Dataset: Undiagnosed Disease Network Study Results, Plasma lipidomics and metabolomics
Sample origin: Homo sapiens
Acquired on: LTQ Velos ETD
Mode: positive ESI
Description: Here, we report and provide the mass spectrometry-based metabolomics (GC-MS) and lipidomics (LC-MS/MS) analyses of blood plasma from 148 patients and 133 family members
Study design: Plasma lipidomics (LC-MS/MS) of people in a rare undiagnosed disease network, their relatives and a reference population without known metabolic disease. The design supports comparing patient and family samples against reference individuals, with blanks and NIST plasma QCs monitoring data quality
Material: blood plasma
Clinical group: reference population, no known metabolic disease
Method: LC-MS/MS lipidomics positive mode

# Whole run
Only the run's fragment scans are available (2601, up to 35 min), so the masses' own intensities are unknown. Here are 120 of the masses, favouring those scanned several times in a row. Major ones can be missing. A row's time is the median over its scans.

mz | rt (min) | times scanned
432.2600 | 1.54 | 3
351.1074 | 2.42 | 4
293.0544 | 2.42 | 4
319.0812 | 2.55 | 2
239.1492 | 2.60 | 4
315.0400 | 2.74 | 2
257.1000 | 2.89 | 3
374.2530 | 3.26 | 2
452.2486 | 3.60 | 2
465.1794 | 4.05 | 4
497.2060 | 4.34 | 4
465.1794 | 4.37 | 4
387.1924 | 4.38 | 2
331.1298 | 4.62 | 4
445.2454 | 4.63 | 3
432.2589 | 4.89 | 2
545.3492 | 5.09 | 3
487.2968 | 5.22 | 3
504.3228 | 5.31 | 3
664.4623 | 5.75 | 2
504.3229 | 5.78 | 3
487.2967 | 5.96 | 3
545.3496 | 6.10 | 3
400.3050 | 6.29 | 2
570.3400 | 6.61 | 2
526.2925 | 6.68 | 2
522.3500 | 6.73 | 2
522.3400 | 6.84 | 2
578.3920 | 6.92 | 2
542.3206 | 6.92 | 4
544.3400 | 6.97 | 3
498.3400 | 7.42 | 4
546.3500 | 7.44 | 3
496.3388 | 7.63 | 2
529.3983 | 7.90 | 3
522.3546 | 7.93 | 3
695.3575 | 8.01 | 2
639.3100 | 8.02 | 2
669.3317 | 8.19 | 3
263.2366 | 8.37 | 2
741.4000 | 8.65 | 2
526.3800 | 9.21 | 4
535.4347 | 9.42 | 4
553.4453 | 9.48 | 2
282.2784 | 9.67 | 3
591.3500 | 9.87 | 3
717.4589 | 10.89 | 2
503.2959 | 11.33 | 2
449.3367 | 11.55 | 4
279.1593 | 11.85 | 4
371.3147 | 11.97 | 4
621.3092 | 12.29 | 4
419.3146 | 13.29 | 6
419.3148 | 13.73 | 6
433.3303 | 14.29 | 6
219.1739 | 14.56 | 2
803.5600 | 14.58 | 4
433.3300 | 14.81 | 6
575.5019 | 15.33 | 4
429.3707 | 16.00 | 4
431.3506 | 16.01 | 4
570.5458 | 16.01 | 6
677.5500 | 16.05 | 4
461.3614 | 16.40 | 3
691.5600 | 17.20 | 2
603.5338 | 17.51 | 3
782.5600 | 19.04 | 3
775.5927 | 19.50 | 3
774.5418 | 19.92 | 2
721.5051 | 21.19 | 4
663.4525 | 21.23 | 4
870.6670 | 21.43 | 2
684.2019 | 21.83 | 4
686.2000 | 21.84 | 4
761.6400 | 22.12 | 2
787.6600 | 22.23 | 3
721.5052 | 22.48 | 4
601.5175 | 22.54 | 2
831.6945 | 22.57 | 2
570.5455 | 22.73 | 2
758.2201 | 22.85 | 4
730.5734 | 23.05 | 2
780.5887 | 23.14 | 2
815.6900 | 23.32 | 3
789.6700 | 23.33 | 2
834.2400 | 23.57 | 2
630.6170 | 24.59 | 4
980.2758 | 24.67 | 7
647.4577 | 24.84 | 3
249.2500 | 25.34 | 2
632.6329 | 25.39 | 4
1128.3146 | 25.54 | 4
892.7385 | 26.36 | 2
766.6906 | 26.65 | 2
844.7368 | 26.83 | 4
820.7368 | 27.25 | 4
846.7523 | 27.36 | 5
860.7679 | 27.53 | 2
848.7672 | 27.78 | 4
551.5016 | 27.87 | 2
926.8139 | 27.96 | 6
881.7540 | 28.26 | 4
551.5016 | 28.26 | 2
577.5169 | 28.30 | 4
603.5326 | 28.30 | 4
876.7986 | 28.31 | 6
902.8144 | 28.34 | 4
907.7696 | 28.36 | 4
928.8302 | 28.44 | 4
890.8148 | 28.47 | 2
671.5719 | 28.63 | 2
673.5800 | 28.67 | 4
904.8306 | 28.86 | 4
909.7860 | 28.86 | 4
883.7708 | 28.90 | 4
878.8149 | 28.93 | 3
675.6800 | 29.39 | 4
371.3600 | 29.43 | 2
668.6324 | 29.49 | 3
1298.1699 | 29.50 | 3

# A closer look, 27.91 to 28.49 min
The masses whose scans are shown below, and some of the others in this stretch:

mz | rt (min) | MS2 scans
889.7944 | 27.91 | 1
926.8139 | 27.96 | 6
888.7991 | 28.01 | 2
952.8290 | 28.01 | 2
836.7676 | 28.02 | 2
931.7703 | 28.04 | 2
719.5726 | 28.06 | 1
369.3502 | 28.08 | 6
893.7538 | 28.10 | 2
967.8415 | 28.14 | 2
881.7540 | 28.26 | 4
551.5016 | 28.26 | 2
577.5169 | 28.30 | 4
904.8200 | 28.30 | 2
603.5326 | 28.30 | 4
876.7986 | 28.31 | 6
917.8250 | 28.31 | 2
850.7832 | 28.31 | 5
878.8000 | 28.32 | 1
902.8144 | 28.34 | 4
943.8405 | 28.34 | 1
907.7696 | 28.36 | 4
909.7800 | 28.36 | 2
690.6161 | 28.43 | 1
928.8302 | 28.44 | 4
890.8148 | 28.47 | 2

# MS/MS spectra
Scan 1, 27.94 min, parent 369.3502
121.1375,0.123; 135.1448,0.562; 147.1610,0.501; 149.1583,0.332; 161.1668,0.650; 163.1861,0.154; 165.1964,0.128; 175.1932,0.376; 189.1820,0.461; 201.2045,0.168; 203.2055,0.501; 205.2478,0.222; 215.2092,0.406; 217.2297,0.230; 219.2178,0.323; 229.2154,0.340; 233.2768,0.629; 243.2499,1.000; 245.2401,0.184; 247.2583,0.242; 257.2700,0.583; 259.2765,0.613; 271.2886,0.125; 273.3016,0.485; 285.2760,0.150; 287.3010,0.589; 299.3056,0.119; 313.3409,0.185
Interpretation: Tentative composition C27H45+. This scan alone may not settle the call. Much of the strong signal is not assigned to this ion.

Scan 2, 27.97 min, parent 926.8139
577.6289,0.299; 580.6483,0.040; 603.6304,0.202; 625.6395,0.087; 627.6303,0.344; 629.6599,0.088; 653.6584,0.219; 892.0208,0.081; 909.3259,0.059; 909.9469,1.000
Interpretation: Tentative composition C59H108NO6+.
Assigned peaks: 577.6289 C40H81O+; 627.6303 C43H81NO+•; 629.6599 C44H85O+; 653.6584 C46H85O+

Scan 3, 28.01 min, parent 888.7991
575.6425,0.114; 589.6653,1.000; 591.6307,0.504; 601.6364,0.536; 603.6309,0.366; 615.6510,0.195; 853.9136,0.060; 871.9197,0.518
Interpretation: Tentative composition C56H106NO6+.
Assigned peaks: 589.6653 C42H85+

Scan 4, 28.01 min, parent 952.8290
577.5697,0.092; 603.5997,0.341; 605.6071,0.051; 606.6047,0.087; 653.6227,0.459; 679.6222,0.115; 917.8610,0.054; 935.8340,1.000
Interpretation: Composition C61H110NO6+; not identified further. This scan alone may not settle the call.

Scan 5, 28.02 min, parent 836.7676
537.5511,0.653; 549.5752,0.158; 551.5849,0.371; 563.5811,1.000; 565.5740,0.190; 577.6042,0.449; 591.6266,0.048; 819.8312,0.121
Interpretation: Tentative composition C52H102NO6+. This scan alone may not settle the call.

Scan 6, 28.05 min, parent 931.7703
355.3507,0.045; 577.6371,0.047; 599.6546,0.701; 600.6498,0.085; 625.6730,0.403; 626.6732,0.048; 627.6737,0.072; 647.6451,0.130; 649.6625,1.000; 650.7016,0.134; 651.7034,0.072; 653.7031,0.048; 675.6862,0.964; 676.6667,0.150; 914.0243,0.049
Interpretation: Composition C59H104NaO6+; not identified further. This scan alone may not settle the call.

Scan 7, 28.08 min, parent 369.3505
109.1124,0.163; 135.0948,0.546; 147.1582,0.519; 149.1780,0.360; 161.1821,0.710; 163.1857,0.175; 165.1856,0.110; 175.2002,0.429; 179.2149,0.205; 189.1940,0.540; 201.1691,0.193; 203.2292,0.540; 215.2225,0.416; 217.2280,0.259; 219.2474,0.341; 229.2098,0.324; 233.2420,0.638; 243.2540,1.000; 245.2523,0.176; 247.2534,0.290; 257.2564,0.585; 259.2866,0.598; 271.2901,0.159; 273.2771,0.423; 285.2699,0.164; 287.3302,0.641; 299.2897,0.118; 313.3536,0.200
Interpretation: Composition C27H45+; not identified further. This scan alone may not settle the call. Much of the strong signal is not assigned to this ion.

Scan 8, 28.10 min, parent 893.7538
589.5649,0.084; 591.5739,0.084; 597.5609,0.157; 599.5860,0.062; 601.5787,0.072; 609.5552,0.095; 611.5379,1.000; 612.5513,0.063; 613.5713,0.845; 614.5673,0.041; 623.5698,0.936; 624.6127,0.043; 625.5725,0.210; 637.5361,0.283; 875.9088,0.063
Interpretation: Composition C56H102NaO6+; not identified further. This scan alone may not settle the call.

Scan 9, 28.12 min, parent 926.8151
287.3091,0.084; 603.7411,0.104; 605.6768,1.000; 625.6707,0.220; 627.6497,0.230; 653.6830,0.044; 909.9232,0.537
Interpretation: Tentative composition C59H108NO6+.

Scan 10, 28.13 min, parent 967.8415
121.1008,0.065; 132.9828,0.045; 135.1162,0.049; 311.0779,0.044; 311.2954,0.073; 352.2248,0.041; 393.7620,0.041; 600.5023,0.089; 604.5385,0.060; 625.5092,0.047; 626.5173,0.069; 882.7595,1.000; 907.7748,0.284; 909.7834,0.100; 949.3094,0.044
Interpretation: Tentative composition C61H111N2O6+. Another ion of the same compound would help confirm this.

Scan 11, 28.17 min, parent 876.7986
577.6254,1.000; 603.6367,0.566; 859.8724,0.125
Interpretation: Tentative composition C55H106NO6+.
Assigned peaks: 577.6254 C40H81O+

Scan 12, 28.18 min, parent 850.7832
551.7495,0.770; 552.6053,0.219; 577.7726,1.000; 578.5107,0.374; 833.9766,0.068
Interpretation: Tentative composition C53H104NO6+.

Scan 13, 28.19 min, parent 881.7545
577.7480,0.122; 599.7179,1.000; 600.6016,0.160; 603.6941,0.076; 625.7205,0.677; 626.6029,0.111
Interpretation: Composition C55H102NaO6+; not identified further. This scan alone may not settle the call.

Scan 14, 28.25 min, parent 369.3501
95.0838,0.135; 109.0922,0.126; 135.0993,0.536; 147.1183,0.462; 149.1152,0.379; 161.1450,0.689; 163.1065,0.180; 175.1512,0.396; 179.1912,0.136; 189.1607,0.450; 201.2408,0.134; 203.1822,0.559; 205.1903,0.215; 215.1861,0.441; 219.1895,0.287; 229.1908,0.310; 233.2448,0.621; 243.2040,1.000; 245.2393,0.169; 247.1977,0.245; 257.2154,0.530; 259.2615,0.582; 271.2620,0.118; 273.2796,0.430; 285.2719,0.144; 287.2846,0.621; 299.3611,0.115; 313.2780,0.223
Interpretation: Tentative composition C27H45+. This scan alone may not settle the call. Much of the strong signal is not assigned to this ion.

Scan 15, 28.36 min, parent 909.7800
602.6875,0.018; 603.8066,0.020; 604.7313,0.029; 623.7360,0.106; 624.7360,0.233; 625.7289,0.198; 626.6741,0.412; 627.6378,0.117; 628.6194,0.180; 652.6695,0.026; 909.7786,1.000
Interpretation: Tentative composition C57H104NaO6+. What was isolated is the M+2 isotope of that ion.

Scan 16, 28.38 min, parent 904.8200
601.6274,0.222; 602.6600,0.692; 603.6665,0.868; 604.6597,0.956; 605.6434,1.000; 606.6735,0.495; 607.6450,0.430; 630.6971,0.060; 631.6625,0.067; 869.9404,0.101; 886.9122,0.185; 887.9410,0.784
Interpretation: Composition C57H108NO6+; not identified further. What was isolated is the M+2 isotope of that ion.

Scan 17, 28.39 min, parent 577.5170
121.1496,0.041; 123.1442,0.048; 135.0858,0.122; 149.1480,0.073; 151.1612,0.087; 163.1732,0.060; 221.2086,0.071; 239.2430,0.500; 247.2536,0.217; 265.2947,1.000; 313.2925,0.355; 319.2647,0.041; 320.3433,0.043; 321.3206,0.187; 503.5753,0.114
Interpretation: Tentative composition C37H69O4+. This scan alone may not settle the call.

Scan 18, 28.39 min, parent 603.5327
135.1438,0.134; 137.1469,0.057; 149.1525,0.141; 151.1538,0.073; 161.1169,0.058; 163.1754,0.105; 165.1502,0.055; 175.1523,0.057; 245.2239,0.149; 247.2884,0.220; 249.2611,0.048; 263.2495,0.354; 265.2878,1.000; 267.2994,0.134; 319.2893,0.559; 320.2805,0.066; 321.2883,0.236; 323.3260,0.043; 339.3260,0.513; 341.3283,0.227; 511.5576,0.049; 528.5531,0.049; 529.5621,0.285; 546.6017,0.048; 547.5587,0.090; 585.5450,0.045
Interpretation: Tentative composition C39H71O4+.

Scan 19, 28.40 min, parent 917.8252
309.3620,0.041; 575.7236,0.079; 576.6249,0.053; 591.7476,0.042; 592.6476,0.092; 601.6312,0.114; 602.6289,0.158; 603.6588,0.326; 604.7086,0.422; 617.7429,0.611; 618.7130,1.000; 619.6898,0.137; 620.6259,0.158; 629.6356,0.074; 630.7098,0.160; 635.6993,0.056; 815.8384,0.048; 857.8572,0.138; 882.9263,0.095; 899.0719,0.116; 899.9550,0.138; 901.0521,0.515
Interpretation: Tentative composition C57H109N2O6+. Another ion of the same compound would help confirm this.

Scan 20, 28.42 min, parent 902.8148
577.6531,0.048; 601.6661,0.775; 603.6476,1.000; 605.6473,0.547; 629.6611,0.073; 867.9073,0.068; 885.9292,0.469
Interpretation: Composition C57H108NO6+; not identified further.

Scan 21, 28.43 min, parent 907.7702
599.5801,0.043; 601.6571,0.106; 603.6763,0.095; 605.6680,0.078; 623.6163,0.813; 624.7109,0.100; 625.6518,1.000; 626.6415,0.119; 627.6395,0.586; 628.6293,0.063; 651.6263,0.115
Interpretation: Composition C57H104NaO6+; not identified further. This scan alone may not settle the call.

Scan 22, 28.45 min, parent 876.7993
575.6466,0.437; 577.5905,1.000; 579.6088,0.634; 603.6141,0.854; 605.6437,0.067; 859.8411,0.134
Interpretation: Tentative composition C55H106NO6+.
Assigned peaks: 575.6466 C41H83+; 577.5905 C39H77O2+; 579.6088 C39H79O2+

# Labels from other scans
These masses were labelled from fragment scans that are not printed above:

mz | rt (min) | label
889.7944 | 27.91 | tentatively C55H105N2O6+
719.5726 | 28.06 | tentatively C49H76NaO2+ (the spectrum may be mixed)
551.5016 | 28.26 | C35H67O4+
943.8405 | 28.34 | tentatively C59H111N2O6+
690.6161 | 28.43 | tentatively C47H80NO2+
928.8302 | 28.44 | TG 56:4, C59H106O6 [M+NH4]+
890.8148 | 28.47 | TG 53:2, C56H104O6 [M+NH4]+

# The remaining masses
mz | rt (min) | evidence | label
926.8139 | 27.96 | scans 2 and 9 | tentatively C59H108NO6+
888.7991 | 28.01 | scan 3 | tentatively C56H106NO6+
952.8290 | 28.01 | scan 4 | probably C61H110NO6+
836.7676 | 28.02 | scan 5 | tentatively C52H102NO6+
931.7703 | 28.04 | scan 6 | probably C59H104NaO6+
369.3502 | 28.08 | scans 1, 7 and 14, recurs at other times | tentatively C27H45+ (the spectrum may be mixed) (perhaps background, or a peak's tail)
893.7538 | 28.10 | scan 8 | probably C56H102NaO6+
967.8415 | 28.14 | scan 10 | tentatively C61H111N2O6+
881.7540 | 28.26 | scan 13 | probably C55H102NaO6+
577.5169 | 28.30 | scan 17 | tentatively C37H69O4+
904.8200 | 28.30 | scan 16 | perhaps an isotope peak of C57H108NO6+
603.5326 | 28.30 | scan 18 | tentatively C39H71O4+
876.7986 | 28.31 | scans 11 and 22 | tentatively C55H106NO6+
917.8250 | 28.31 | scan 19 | tentatively C57H109N2O6+
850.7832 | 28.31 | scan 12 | tentatively C53H104NO6+
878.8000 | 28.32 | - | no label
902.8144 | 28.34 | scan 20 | probably C57H108NO6+
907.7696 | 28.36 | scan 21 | probably C57H104NaO6+
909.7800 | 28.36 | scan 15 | perhaps an isotope peak of C57H104NaO6+